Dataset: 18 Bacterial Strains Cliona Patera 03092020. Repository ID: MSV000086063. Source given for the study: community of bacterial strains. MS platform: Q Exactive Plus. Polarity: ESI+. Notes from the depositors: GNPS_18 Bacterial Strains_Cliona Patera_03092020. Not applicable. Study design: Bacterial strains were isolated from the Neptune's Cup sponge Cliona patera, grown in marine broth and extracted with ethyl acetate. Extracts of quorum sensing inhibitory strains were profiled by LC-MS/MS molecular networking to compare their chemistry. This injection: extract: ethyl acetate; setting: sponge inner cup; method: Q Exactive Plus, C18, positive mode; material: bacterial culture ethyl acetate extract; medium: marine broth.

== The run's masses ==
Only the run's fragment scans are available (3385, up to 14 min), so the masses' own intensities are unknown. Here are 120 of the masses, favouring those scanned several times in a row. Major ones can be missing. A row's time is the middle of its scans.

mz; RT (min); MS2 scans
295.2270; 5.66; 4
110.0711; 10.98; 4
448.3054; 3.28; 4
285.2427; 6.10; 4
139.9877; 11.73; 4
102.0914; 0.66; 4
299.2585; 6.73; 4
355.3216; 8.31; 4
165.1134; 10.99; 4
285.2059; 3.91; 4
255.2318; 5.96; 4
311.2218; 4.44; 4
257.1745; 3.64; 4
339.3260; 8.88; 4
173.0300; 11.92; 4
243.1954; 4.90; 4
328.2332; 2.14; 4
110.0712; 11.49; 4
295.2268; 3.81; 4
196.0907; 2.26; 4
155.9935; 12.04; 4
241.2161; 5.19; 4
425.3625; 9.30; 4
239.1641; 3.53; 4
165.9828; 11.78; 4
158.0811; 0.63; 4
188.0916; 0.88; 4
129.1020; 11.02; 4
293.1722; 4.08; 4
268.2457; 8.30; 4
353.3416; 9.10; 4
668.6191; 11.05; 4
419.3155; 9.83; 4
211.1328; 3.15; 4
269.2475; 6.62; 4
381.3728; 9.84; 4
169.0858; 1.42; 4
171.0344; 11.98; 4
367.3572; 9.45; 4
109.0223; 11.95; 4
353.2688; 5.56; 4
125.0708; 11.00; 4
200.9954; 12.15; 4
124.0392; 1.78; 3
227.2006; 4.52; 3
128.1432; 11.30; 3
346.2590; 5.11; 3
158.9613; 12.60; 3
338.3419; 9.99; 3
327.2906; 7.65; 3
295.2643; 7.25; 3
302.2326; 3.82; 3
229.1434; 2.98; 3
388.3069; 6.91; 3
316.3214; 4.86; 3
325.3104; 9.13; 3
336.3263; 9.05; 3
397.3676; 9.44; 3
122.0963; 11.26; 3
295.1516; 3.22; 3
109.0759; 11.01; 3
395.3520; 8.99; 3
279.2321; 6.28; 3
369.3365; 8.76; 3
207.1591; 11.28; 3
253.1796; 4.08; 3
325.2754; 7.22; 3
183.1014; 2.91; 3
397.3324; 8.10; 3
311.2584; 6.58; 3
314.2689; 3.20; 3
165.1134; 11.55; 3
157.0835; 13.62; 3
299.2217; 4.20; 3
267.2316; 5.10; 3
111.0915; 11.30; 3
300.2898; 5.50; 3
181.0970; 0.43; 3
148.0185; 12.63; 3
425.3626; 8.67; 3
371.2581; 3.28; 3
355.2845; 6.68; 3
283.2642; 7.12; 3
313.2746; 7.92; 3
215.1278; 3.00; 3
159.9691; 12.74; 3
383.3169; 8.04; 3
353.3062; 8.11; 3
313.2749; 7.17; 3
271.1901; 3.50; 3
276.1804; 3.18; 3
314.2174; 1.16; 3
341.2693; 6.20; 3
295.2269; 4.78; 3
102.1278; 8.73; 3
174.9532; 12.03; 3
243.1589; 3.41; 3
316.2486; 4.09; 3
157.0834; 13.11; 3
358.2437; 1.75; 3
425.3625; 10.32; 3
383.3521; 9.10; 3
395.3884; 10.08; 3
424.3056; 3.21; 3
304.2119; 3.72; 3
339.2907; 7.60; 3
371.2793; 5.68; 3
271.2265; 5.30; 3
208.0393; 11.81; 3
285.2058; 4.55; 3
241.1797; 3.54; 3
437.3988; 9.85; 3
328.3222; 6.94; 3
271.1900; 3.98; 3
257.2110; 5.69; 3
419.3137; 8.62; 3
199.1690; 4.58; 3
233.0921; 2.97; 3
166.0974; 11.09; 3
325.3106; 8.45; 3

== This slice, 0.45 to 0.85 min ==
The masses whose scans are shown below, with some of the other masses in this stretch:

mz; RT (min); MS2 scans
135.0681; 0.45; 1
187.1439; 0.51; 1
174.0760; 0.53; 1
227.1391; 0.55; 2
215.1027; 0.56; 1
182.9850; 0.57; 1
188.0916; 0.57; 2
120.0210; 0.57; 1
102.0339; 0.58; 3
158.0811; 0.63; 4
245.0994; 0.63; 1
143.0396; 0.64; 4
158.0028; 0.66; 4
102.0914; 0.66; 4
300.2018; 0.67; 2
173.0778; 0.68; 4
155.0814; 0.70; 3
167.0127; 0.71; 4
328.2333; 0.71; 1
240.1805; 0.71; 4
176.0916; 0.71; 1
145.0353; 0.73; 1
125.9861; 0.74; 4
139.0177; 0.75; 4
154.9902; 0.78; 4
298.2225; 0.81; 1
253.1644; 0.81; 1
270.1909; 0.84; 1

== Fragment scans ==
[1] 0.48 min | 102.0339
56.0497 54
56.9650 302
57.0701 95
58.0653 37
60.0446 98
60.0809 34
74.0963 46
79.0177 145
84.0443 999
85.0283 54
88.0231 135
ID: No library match. No formula scored well.

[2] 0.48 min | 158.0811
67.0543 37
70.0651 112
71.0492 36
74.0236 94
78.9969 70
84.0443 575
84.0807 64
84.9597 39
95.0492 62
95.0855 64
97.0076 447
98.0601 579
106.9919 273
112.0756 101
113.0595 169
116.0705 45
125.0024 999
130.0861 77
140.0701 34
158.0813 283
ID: Composition C7H12NO3+; not identified further.

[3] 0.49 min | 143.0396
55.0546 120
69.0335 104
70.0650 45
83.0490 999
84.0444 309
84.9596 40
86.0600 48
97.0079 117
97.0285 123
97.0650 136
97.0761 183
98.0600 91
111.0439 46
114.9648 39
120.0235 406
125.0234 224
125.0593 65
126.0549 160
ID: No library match. No formula scored well. Fragments with one fitting formula: 97.0650 C6H9O+, 84.0444 C4H6NO+. Commonly read as 84.0444 (glutamate or glutamine fragment), though other structures fit.

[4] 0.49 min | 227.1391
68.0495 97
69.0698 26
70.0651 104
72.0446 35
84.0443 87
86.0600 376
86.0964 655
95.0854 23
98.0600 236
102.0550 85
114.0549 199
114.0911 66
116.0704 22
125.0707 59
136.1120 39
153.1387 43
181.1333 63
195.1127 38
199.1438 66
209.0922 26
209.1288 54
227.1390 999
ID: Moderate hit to cyclo(L-Leu-L-4-Hyp), CC(C)CC1NC(=O)C2CC(O)CN2C1=O; C11H18N2O3 as [M+H]+. The formula is firmer than the structure.
Peak assignments: m/z 227.1390 C11H19N2O3+ (precursor); m/z 199.1438 C10H19N2O2+; m/z 181.1333 C10H17N2O+; m/z 153.1387 C9H17N2+; m/z 136.1120 C9H14N+; m/z 114.0911 C6H12NO+; m/z 114.0549 C5H8NO2+; m/z 86.0964 C5H12N+; m/z 86.0600 C4H8NO+; m/z 68.0495 C4H6N+

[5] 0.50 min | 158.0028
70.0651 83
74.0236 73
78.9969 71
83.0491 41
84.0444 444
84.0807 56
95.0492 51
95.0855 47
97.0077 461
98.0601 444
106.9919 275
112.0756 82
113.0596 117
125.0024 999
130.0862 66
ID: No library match. No formula scored well.

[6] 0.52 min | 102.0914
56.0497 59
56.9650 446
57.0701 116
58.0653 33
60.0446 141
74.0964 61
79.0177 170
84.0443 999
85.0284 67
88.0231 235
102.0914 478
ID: Composition C5H12NO+; not identified further.

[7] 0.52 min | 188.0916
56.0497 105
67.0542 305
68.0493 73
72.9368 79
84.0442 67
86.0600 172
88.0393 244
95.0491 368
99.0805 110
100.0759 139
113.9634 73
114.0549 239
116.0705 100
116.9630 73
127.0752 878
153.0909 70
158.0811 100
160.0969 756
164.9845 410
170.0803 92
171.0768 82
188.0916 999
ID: Composition C8H14NO4+; not identified further.
Peak assignments: m/z 188.0916 C8H14NO4+ (precursor); m/z 170.0803 C8H12NO3+; m/z 160.0969 C7H14NO3+; m/z 158.0811 C7H12NO3+; m/z 127.0752 C7H11O2+; m/z 116.0705 C5H10NO2+; m/z 114.0549 C5H8NO2+; m/z 100.0759 C5H10NO+; m/z 99.0805 C6H11O+; m/z 95.0491 C6H7O+; m/z 88.0393 C3H6NO2+; m/z 86.0600 C4H8NO+; m/z 84.0442 C4H6NO+; m/z 68.0493 C4H6N+; m/z 67.0542 C5H7+; m/z 56.0497 C3H6N+

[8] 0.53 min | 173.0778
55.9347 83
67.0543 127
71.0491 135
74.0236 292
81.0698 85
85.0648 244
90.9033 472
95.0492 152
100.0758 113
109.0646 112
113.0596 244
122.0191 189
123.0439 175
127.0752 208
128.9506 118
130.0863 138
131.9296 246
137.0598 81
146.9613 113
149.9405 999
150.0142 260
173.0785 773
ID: Tentative composition C6H14NaO4+. Another ion of the same compound would help confirm this. Much of the strong signal is not assigned to this ion.

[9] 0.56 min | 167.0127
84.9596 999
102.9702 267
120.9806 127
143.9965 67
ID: Likely inorganic or metal-containing ion.

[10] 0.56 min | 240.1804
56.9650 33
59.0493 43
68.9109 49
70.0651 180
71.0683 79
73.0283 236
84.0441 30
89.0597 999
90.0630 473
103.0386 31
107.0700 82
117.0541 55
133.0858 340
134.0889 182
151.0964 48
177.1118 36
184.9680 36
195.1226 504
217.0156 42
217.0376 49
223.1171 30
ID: [M+NH4]+ of C10H22O5; a weak lead is 3,6,9,12-Tetraoxatetradecan-1-ol, CCOCCOCCOCCOCCO or something close to it.
Possible structures for C10H22O5 [M+NH4]+ (probability): 3,6,9,12-Tetraoxatetradecan-1-ol, CCOCCOCCOCCOCCO 0.43; other 0.57
Peak assignments: m/z 195.1226 C8H19O5+; m/z 151.0964 C6H15O4+; m/z 117.0541 C5H9O3+; m/z 107.0700 C4H11O3+; m/z 89.0597 C4H9O2+; m/z 73.0283 C3H5O2+; m/z 59.0493 C3H7O+

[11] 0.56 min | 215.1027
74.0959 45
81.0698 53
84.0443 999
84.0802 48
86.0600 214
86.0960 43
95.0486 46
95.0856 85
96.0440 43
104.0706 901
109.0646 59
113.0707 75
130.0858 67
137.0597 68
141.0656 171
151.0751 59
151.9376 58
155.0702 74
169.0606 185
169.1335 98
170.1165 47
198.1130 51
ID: Composition C9H15N2O4+; not identified further.
Possible structures (probability): 4-amino-5-[(2-ethoxy-2-oxoethyl)amino]-5-oxopentanoic acid, CCOC(=O)CNC(=O)C(N)CCC(=O)O as [M+H-H2O]+ 0.28; ethyl 2-[[(2S)-5-oxopyrrolidine-2-carbonyl]amino]acetate, CCOC(=O)CNC(=O)C1CCC(=O)N1 as [M+H]+ (in silico) 0.05; other 0.67
Peak assignments: m/z 169.0606 C7H9N2O3+; m/z 155.0702 C8H11O3+; m/z 141.0656 C6H9N2O2+; m/z 137.0597 C8H9O2+; m/z 130.0858 C6H12NO2+; m/z 113.0707 C5H9N2O+; m/z 109.0646 C7H9O+; m/z 104.0706 C4H10NO2+; m/z 96.0440 C5H6NO+; m/z 95.0856 C7H11+; m/z 95.0486 C6H7O+; m/z 86.0960 C5H12N+; m/z 86.0600 C4H8NO+; m/z 84.0802 C5H10N+; m/z 84.0443 C4H6NO+; m/z 81.0698 C6H9+; m/z 74.0959 C4H12N+

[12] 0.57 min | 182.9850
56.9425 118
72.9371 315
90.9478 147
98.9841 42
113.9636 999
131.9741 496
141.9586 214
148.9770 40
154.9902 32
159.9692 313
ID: Likely inorganic or metal-containing ion.

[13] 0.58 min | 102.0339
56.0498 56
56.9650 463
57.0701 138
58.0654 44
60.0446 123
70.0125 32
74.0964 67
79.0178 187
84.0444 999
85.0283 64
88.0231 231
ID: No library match. No formula scored well.

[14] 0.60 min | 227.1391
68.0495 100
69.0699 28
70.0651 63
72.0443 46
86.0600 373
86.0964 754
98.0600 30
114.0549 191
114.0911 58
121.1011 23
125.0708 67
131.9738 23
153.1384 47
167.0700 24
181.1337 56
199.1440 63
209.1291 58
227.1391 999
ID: C11H19N2O3+; most likely C11H18N2O3 as [M+H]+. No structure assigned.
Possible structures for C11H18N2O3 [M+H]+ (probability): cyclo(L-Leu-L-4-Hyp), CC(C)CC1NC(=O)C2CC(O)CN2C1=O 0.07; CC(C)CC1NC(=O)C2C(O)CCN2C1=O 0.06; CCC(C)C1NC(=O)C2CC(O)CN2C1=O 0.05; CCC(C)C1NC(=O)C2C(O)CCN2C1=O 0.05; other 0.77
Peak assignments: m/z 227.1391 C11H19N2O3+ (precursor); m/z 209.1291 C11H17N2O2+; m/z 199.1440 C10H19N2O2+; m/z 181.1337 C10H17N2O+; m/z 153.1384 C9H17N2+; m/z 125.0708 C6H9N2O+; m/z 114.0911 C6H12NO+; m/z 114.0549 C5H8NO2+; m/z 86.0964 C5H12N+; m/z 86.0600 C4H8NO+; m/z 72.0443 C3H6NO+; m/z 70.0651 C4H8N+; m/z 68.0495 C4H6N+

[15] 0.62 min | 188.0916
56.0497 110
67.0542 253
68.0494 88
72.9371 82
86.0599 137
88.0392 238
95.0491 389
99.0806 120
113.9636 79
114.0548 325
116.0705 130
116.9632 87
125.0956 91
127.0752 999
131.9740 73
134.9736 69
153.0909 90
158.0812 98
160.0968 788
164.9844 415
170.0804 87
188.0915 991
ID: Composition C8H14NO4+; not identified further.
Peak assignments: m/z 188.0915 C8H14NO4+ (precursor); m/z 170.0804 C8H12NO3+; m/z 160.0968 C7H14NO3+; m/z 158.0812 C7H12NO3+; m/z 127.0752 C7H11O2+; m/z 116.0705 C5H10NO2+; m/z 114.0548 C5H8NO2+; m/z 99.0806 C6H11O+; m/z 95.0491 C6H7O+; m/z 88.0392 C3H6NO2+; m/z 86.0599 C4H8NO+; m/z 68.0494 C4H6N+; m/z 67.0542 C5H7+; m/z 56.0497 C3H6N+

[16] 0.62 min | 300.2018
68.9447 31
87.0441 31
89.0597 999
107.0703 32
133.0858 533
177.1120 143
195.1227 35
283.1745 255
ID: C12H26O7, seen as [M+NH4]+; assigned to Hexaethylene glycol, OCCOCCOCCOCCOCCOCCO. Class: Organooxygen compounds.
Possible structures for C12H26O7 [M+NH4]+ (probability): Hexaethylene glycol, OCCOCCOCCOCCOCCOCCO 0.95; other 0.05
Peak assignments: m/z 283.1745 C12H27O7+; m/z 133.0858 C6H13O3+; m/z 89.0597 C4H9O2+

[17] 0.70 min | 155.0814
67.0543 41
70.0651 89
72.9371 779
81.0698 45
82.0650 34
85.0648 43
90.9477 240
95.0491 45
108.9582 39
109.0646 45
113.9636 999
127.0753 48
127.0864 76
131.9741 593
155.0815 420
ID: Composition C7H11N2O2+; not identified further. Much of the strong signal is not assigned to this ion.

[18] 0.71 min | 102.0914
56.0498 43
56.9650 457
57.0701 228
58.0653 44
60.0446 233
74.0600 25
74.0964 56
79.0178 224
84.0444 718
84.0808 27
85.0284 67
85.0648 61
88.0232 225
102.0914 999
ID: Composition C5H12NO+; not identified further.

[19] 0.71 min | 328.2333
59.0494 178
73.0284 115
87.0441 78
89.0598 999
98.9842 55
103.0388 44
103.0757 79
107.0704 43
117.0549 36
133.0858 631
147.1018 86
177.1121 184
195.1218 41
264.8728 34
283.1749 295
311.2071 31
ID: Tentatively CCOCCOCCOCCOCCOCCOCCO (C14H30O7, [M+NH4]+).
Possible structures for C14H30O7 [M+NH4]+ (probability): CCOCCOCCOCCOCCOCCOCCO 0.59; other 0.41
Peak assignments: m/z 283.1749 C12H27O7+; m/z 195.1218 C8H19O5+; m/z 177.1121 C8H17O4+; m/z 147.1018 C7H15O3+; m/z 133.0858 C6H13O3+; m/z 107.0704 C4H11O3+; m/z 103.0757 C5H11O2+; m/z 103.0388 C4H7O3+; m/z 89.0598 C4H9O2+; m/z 87.0441 C4H7O2+; m/z 73.0284 C3H5O2+; m/z 59.0494 C3H7O+

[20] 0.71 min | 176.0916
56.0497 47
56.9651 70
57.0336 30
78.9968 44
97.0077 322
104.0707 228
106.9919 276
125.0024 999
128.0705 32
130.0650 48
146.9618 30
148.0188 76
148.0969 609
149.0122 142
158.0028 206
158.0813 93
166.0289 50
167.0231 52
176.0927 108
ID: Composition C7H14NO4+; not identified further. Another ion of the same compound would help confirm this. Much of the strong signal is not assigned to this ion.

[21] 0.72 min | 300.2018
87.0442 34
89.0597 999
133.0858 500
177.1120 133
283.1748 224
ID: C12H26O7, seen as [M+NH4]+; assigned to Hexaethylene glycol, OCCOCCOCCOCCOCCOCCO.
Possible structures for C12H26O7 [M+NH4]+ (probability): Hexaethylene glycol, OCCOCCOCCOCCOCCOCCO 0.95; other 0.05
Peak assignments: m/z 283.1748 C12H27O7+; m/z 133.0858 C6H13O3+; m/z 89.0597 C4H9O2+

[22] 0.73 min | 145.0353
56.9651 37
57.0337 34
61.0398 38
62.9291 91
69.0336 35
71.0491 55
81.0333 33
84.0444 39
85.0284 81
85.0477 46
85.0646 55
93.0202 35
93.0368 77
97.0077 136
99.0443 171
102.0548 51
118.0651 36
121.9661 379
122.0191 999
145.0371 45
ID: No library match. No formula scored well. Fragments with one fitting formula: 99.0443 C5H7O2+, 85.0284 C4H5O2+.

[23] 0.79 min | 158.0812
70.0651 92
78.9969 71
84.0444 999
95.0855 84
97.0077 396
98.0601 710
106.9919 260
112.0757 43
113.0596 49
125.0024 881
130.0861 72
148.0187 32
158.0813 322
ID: Composition C7H12NO3+; not identified further.
Peak assignments: m/z 158.0813 C7H12NO3+ (precursor); m/z 130.0861 C6H12NO2+; m/z 113.0596 C6H9O2+; m/z 112.0757 C6H10NO+; m/z 98.0601 C5H8NO+; m/z 84.0444 C4H6NO+; m/z 70.0651 C4H8N+

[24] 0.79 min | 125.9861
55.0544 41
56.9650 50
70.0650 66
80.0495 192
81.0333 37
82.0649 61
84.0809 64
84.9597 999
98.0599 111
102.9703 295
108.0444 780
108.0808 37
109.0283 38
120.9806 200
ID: Probably not a sample metabolite as such: calcium adduct ion, CaC3H4NO2+.

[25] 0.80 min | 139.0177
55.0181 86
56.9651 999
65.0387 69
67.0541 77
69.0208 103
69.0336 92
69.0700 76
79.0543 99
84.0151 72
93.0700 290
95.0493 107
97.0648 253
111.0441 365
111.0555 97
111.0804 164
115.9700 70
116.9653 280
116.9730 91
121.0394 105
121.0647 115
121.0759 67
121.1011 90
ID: Probably not a sample metabolite as such: calcium adduct ion, CaC4H7N2O+. This scan alone may not settle the call.

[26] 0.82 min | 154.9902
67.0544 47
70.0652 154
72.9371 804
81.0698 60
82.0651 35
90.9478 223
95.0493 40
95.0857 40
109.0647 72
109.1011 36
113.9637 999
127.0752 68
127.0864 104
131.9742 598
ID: Likely inorganic or metal-containing ion.

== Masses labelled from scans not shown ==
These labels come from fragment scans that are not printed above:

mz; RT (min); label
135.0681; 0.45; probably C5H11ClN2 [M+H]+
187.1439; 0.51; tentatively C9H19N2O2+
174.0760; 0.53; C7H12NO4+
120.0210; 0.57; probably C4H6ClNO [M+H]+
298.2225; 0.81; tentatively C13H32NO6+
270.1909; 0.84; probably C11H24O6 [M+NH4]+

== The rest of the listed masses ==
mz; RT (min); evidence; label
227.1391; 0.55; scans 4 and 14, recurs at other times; tentatively cyclo(L-Leu-L-4-Hyp) or an isomer, C11H18N2O3 [M+H]+ (perhaps background, or a peak's tail)
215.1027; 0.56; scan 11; C9H15N2O4+
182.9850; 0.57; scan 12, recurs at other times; probably an inorganic or metal-containing ion (perhaps background, or a peak's tail)
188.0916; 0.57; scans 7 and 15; C8H14NO4+
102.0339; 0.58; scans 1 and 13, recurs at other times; no label (perhaps background, or a peak's tail)
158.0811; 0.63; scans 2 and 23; probably C7H12NO3+
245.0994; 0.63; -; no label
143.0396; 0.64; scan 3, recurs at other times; no label (perhaps background, or a peak's tail)
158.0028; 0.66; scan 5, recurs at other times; no label (perhaps background, or a peak's tail)
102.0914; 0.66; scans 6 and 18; probably C5H12NO+
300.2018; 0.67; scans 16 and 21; Hexaethylene glycol, C12H26O7 [M+NH4]+, usually a lab contaminant
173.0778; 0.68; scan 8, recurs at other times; tentatively C6H14NaO4+ (the spectrum may be mixed) (perhaps background, or a peak's tail)
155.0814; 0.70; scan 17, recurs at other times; probably C7H11N2O2+ (the spectrum may be mixed) (perhaps background, or a peak's tail)
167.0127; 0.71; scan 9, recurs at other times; probably an inorganic or metal-containing ion (perhaps background, or a peak's tail)
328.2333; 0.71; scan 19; tentatively CCOCCOCCOCCOCCOCCOCCO, C14H30O7 [M+NH4]+, usually a lab contaminant
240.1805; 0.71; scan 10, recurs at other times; tentatively 3,6,9,12-Tetraoxatetradecan-1-ol or an isomer, C10H22O5 [M+NH4]+, usually a lab contaminant (perhaps background, or a peak's tail)
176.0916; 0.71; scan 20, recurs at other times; probably C7H14NO4+ (the spectrum may be mixed) (perhaps background, or a peak's tail)
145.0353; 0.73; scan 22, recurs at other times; no label (perhaps background, or a peak's tail)
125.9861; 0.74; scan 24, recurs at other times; probably a calcium adduct ion (perhaps background, or a peak's tail)
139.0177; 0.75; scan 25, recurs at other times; probably a calcium adduct ion (perhaps background, or a peak's tail)
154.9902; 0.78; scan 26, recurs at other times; probably an inorganic or metal-containing ion (perhaps background, or a peak's tail)
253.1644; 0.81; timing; probably [M+H]+ of the molecule that gives 270.1909 (C11H24O6)

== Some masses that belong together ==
- At 0.84 min, 2 masses probably come from one molecule, C11H24O6: 270.1909 [M+NH4]+ and 253.1644 [M+H]+.